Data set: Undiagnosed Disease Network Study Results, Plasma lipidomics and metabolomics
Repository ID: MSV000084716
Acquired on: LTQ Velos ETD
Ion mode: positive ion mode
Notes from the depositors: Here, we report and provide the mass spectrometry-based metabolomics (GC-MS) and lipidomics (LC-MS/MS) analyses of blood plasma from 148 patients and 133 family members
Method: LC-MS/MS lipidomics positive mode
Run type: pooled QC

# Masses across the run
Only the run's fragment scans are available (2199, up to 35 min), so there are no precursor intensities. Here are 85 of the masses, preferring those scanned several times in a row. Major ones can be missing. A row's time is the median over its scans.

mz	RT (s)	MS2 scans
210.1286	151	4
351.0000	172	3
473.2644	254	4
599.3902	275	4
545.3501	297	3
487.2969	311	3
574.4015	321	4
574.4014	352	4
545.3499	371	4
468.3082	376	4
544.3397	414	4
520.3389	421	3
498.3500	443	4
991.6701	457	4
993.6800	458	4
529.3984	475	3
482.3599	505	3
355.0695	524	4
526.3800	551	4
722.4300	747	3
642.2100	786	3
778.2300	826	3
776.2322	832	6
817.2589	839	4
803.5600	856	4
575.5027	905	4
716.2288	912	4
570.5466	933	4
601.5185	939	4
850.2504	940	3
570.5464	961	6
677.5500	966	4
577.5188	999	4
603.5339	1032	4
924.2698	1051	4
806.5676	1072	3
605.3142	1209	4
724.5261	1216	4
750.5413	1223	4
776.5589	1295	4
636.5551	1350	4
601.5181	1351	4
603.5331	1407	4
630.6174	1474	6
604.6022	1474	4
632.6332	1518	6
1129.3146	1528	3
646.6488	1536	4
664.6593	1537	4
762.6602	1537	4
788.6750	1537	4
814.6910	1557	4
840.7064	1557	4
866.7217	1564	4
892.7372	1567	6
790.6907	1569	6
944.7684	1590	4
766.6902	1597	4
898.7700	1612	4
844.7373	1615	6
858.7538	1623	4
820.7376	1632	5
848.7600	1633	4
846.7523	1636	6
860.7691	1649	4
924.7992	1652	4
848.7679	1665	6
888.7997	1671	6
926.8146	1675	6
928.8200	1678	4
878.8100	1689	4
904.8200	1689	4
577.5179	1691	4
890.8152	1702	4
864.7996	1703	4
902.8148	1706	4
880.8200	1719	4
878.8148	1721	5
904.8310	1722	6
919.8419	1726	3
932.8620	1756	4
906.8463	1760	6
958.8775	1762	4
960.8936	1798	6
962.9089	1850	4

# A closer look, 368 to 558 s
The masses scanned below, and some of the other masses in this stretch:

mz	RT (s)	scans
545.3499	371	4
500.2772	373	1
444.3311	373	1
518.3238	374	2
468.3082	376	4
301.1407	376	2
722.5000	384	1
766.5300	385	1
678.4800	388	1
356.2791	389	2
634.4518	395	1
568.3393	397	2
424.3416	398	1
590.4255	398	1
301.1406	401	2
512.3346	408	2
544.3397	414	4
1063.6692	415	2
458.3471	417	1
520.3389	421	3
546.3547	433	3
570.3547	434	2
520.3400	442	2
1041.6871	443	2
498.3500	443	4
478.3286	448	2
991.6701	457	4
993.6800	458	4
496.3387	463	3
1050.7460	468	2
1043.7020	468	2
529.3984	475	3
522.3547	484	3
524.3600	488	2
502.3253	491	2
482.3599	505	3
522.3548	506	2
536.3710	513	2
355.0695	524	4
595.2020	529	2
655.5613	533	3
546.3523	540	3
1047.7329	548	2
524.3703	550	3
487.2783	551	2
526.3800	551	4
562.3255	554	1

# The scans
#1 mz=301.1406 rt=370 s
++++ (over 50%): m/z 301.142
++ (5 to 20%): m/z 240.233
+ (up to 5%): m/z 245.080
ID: Ion formula C16H22NaO4+; adduct and structure open. This ion alone may not settle the call.

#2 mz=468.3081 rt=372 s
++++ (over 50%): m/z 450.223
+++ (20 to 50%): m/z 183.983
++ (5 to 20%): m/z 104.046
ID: Best ion formula, uncertain: C22H47NO7P+. This scan alone may not settle the call. Much of the strong signal is not assigned to this ion.

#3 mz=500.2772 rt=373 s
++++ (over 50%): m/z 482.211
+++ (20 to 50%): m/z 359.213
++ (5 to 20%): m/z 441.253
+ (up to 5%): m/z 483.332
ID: Ion formula C25H43NO7P+; adduct and structure open. This scan alone may not settle the call. Much of the strong signal is not assigned to this ion.

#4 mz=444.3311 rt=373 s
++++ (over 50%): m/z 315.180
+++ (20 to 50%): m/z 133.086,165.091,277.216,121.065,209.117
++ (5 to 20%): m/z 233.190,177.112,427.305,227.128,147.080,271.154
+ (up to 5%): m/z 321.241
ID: [M+NH4]+ of C24H42O6, probably CC(C)(C)CC(C)(C)c1ccc(OCCOCCOCCOCCOCCO)cc1. Class: Benzene and substituted derivatives.
Chance of each structure for C24H42O6 [M+NH4]+: 0.71 CC(C)(C)CC(C)(C)c1ccc(OCCOCCOCCOCCOCCO)cc1; 0.04 CCCCCC(C)(C)c1ccc(OCCOCCOCCOCCOCCO)cc1; 0.25 something else
Peaks: 121.065 = C8H9O+; 147.080 = C10H11O+; 165.091 = C10H13O2+; 209.117 = C12H17O3+; 227.128 = C12H19O4+; 233.190 = C16H25O+ (piece *CCOc1ccc(C(C)(C)CC(C)(C)C)cc1); 271.154 = C14H23O5+; 315.180 = C16H27O6+ (piece *c1ccc(OCCOCCOCCOCCOCCO)cc1); 427.305 = C24H43O6+

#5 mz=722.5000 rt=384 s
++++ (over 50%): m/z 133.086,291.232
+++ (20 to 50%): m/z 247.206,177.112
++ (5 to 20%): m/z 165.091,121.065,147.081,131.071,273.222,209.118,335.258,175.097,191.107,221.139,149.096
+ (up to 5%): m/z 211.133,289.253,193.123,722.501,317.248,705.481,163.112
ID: [M+NH4]+ of C37H68O12; a weak lead is CCCCCCCCCc1ccc(OCCOCCOCCOCCOCCOCCOCCOCCOCCOCCOCCO)cc1 or something close to it. Class: Phenol ethers.
Chance of each structure for C37H68O12 [M+NH4]+: 0.39 CCCCCCCCCc1ccc(OCCOCCOCCOCCOCCOCCOCCOCCOCCOCCOCCO)cc1; 0.05 CCCCCCC(C)(C)c1ccc(OCCOCCOCCOCCOCCOCCOCCOCCOCCOCCOCCO)cc1; 0.05 CCC(C)CCC(CC)c1ccc(OCCOCCOCCOCCOCCOCCOCCOCCOCCOCCOCCO)cc1; 0.04 CCCCCC(C)(CC)c1ccc(OCCOCCOCCOCCOCCOCCOCCOCCOCCOCCOCCO)cc1; 0.47 something else
Peaks: 121.065 = C8H9O+; 131.071 = C6H11O3+; 133.086 = C6H13O3+; 147.081 = C10H11O+; 149.096 = C10H13O+; 165.091 = C10H13O2+; 175.097 = C8H15O4+; 177.112 = C8H17O4+; 191.107 = C12H15O2+; 193.123 = C12H17O2+; 209.118 = C12H17O3+; 211.133 = C12H19O3+; 221.139 = C10H21O5+; 247.206 = C17H27O+; 273.222 = C19H29O+; 289.253 = C20H33O+; 291.232 = C19H31O2+; 317.248 = C21H33O2+; 335.258 = C21H35O3+; 722.501 = C37H72NO12+ precursor

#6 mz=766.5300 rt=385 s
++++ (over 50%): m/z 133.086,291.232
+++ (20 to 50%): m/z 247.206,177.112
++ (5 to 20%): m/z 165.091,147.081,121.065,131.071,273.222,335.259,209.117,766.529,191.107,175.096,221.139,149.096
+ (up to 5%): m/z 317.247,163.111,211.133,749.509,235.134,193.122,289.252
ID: [M+NH4]+ of C39H72O13; a weak lead is CCCCCCCCCc1ccc(OCCOCCOCCOCCOCCOCCOCCOCCOCCOCCOCCOCCO)cc1 or something close to it. Class: Phenol ethers.
Chance of each structure for C39H72O13 [M+NH4]+: 0.36 CCCCCCCCCc1ccc(OCCOCCOCCOCCOCCOCCOCCOCCOCCOCCOCCOCCO)cc1; 0.04 CCC(C)CCC(CC)c1ccc(OCCOCCOCCOCCOCCOCCOCCOCCOCCOCCOCCOCCO)cc1; 0.03 CCCCCCC(C)(C)c1ccc(OCCOCCOCCOCCOCCOCCOCCOCCOCCOCCOCCOCCO)cc1; 0.57 something else
Peaks: 121.065 = C8H9O+; 131.071 = C6H11O3+; 133.086 = C6H13O3+; 147.081 = C10H11O+; 149.096 = C10H13O+; 163.111 = C11H15O+; 165.091 = C10H13O2+; 175.096 = C8H15O4+; 177.112 = C8H17O4+; 191.107 = C12H15O2+; 209.117 = C12H17O3+; 211.133 = C12H19O3+; 221.139 = C10H21O5+; 247.206 = C17H27O+; 273.222 = C19H29O+; 291.232 = C19H31O2+; 317.247 = C21H33O2+; 335.259 = C21H35O3+; 766.529 = C39H76NO13+ precursor

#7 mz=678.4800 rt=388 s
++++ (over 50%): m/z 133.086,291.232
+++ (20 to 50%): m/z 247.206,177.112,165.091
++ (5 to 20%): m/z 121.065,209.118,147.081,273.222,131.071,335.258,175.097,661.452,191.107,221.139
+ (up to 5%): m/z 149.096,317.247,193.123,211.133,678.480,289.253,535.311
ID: [M+NH4]+ of C35H64O11; a weak lead is CCCCCCCCCc1ccc(OCCOCCOCCOCCOCCOCCOCCOCCOCCOCCO)cc1 or something close to it.
Chance of each structure for C35H64O11 [M+NH4]+: 0.34 CCCCCCCCCc1ccc(OCCOCCOCCOCCOCCOCCOCCOCCOCCOCCO)cc1; 0.06 CC(C)CC(C)CC(C)c1ccc(OCCOCCOCCOCCOCCOCCOCCOCCOCCOCCO)cc1; 0.06 CCC(C)CCC(CC)c1ccc(OCCOCCOCCOCCOCCOCCOCCOCCOCCOCCO)cc1; 0.04 CCCCCCC(C)(C)c1ccc(OCCOCCOCCOCCOCCOCCOCCOCCOCCOCCO)cc1; 0.03 CC(C)CCCCCCc1ccc(OCCOCCOCCOCCOCCOCCOCCOCCOCCOCCO)cc1; 0.47 something else
Peaks: 121.065 = C8H9O+; 131.071 = C6H11O3+; 133.086 = C6H13O3+; 147.081 = C10H11O+; 149.096 = C10H13O+; 165.091 = C10H13O2+; 175.097 = C8H15O4+; 177.112 = C8H17O4+; 191.107 = C12H15O2+; 193.123 = C12H17O2+; 209.118 = C12H17O3+; 221.139 = C10H21O5+; 247.206 = C17H27O+; 273.222 = C19H29O+; 291.232 = C19H31O2+; 317.247 = C21H33O2+; 335.258 = C21H35O3+; 661.452 = C35H65O11+; 678.480 = C35H68NO11+ precursor

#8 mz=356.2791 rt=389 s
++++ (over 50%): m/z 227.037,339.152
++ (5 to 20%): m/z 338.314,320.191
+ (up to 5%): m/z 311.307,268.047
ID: Ion formula C20H38NO4+; adduct and structure open. This scan alone may not settle the call. Much of the strong signal is not assigned to this ion.

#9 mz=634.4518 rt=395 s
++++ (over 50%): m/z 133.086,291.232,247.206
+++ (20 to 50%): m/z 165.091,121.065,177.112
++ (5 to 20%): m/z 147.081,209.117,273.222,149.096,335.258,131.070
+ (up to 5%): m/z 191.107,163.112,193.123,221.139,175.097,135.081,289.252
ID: Tentatively Nonoxynol-9, CCCCCCCCCc1ccc(OCCOCCOCCOCCOCCOCCOCCOCCOCCO)cc1 (C33H60O10, [M+NH4]+). Class: Phenol ethers.
Chance of each structure for C33H60O10 [M+NH4]+: 0.52 Nonoxynol-9, CCCCCCCCCc1ccc(OCCOCCOCCOCCOCCOCCOCCOCCOCCO)cc1; 0.07 CCC(C)CCC(CC)c1ccc(OCCOCCOCCOCCOCCOCCOCCOCCOCCO)cc1; 0.06 CCC(C)CC(C)(CC)c1ccc(OCCOCCOCCOCCOCCOCCOCCOCCOCCO)cc1; 0.05 CCCCCCC(C)(C)c1ccc(OCCOCCOCCOCCOCCOCCOCCOCCOCCO)cc1; 0.30 something else
Peaks: 121.065 = C8H9O+; 131.070 = C6H11O3+; 133.086 = C6H13O3+; 147.081 = C10H11O+; 149.096 = C10H13O+; 163.112 = C11H15O+; 165.091 = C10H13O2+; 177.112 = C8H17O4+; 191.107 = C12H15O2+; 209.117 = C12H17O3+; 247.206 = C17H27O+; 273.222 = C19H29O+; 291.232 = C19H31O2+; 335.258 = C21H35O3+

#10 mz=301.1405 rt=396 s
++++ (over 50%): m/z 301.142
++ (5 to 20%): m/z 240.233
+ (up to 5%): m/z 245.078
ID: Ion formula C16H22NaO4+; adduct and structure open. This ion alone may not settle the call.

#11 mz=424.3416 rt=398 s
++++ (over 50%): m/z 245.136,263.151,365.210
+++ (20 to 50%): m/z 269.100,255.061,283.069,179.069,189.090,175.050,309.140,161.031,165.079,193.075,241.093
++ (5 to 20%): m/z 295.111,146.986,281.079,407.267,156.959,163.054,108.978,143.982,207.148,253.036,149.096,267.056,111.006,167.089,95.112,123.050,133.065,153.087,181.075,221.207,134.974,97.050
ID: Best ion formula, uncertain: C25H46NO4+. Much of the strong signal is not assigned to this ion.

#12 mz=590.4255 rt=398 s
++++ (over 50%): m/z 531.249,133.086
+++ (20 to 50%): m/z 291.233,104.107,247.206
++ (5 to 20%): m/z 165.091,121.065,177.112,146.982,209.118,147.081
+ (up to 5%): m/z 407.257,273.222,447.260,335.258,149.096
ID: Ion formula C31H60NO9+; adduct and structure open. Class: Phenol ethers.
Peaks: 121.065 = C8H9O+; 147.081 = C10H11O+; 165.091 = C10H13O2+; 209.118 = C12H17O3+; 247.206 = C17H27O+; 291.233 = C19H31O2+

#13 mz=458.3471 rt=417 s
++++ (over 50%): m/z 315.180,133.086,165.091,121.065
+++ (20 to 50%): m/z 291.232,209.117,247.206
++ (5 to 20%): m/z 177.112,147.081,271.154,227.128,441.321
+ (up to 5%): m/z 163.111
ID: C25H48NO6+; most likely C25H44O6 as [M+NH4]+. No structure assigned.
Chance of each structure for C25H44O6 [M+NH4]+: 0.43 CCCCCCC(C)(C)c1ccc(OCCOCCOCCOCCOCCO)cc1; 0.11 CCCCCCCCCc1ccc(OCCOCCOCCOCCOCCO)cc1; 0.04 CCCCCC(C)(CC)c1ccc(OCCOCCOCCOCCOCCO)cc1; 0.04 CCC(C)CCC(CC)c1ccc(OCCOCCOCCOCCOCCO)cc1; 0.38 something else
Peaks: 121.065 = C8H9O+; 147.081 = C10H11O+; 165.091 = C10H13O2+; 209.117 = C12H17O3+; 227.128 = C12H19O4+; 247.206 = C17H27O+; 271.154 = C14H23O5+; 315.180 = C16H27O6+; 441.321 = C25H45O6+

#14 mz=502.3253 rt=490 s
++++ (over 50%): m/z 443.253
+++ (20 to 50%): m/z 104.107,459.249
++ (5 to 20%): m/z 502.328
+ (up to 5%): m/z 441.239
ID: Probably LPC O-16:1, C24H50NO6P, as [M+Na]+.
Peaks: 104.107 = C5H14NO+; 443.253 = C21H41NaO6P+; 502.328 = C24H50NNaO6P+ precursor

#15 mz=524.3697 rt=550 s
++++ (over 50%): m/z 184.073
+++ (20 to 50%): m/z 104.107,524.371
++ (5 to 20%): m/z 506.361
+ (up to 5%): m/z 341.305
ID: lysophosphatidylcholine; LPC 18:0; C26H54NO7P; [M+H]+.
Peaks: 104.107 = C5H14NO+; 184.073 = C5H15NO4P+; 506.361 = C26H53NO6P+; 524.371 = C26H55NO7P+ precursor

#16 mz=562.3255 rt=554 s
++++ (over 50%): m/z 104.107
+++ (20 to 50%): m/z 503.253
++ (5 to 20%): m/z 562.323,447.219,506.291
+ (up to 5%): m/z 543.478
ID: Comes out with scan 15, and the two masses fit one molecule, C26H54NO7P, as [M+H]+ there and [M+K]+ here. Tentatively the lipid LPC 18:0 (C26H54NO7P, [M+K]+).
Peaks: 104.107 = C5H14NO+; 503.253 = C23H45KO7P+; 562.323 = C26H54KNO7P+ precursor

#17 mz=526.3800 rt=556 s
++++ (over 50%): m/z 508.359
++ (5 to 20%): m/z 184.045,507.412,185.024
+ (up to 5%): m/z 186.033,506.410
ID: Best ion formula, uncertain: C26H55NO7P+. What was isolated is the M+2 isotope of that ion.

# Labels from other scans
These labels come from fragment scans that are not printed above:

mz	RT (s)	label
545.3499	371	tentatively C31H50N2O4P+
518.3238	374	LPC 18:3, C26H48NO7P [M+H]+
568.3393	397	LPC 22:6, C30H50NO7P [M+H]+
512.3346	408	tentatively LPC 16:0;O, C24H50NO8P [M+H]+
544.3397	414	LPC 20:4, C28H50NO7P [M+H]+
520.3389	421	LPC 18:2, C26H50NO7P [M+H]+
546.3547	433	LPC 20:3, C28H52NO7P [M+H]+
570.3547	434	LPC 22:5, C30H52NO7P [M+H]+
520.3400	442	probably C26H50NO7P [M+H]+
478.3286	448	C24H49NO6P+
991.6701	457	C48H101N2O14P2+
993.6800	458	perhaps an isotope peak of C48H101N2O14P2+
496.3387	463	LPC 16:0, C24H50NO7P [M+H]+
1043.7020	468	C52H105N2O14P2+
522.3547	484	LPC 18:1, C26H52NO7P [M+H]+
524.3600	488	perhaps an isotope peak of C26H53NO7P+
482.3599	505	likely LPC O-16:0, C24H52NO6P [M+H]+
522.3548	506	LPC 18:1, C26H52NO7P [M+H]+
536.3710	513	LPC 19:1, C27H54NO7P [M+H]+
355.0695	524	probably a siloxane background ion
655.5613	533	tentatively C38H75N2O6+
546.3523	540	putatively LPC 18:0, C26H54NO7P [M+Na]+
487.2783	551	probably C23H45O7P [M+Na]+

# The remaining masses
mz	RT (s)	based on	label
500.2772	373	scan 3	probably C25H43NO7P+ (the spectrum may be mixed)
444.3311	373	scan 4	likely CC(C)(C)CC(C)(C)c1ccc(OCCOCCOCCOCCOCCO)cc1, C24H42O6 [M+NH4]+, usually a lab contaminant
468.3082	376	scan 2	tentatively C22H47NO7P+ (the spectrum may be mixed)
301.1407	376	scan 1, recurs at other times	probably C16H22NaO4+ (perhaps background, or a peak's tail)
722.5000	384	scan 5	tentatively CCCCCCCCCc1ccc(OCCOCCOCCOCCOCCOCCOCCOCCOCCOCCOCCO)cc1 or an isomer, C37H68O12 [M+NH4]+, usually a lab contaminant
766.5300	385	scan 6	tentatively CCCCCCCCCc1ccc(OCCOCCOCCOCCOCCOCCOCCOCCOCCOCCOCCOCCO)cc1 or an isomer, C39H72O13 [M+NH4]+, usually a lab contaminant
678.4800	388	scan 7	tentatively CCCCCCCCCc1ccc(OCCOCCOCCOCCOCCOCCOCCOCCOCCOCCO)cc1 or an isomer, C35H64O11 [M+NH4]+, usually a lab contaminant
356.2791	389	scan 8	probably C20H38NO4+ (the spectrum may be mixed)
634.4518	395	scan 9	tentatively Nonoxynol-9, C33H60O10 [M+NH4]+, usually a lab contaminant
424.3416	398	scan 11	tentatively C25H46NO4+ (the spectrum may be mixed)
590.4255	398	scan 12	C31H60NO9+
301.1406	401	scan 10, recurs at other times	probably C16H22NaO4+ (perhaps background, or a peak's tail)
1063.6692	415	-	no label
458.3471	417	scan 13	probably C25H44O6 [M+NH4]+
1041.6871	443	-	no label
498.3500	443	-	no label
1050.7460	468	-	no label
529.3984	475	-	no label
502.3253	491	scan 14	likely LPC O-16:1, C24H50NO6P [M+Na]+
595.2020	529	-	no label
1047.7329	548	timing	probably [2M+H]+ of the molecule that gives 524.3703 (LPC 18:0)
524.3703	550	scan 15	LPC 18:0, C26H54NO7P [M+H]+
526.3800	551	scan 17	perhaps an isotope peak of C26H55NO7P+
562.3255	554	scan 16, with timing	probably [M+K]+ of the molecule that gives 524.3703 (LPC 18:0)

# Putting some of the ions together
- At 550 s, 3 masses probably come from one molecule, LPC 18:0 (C26H54NO7P): 524.3703 [M+H]+, 562.3255 [M+K]+ and 1047.7329 [2M+H]+.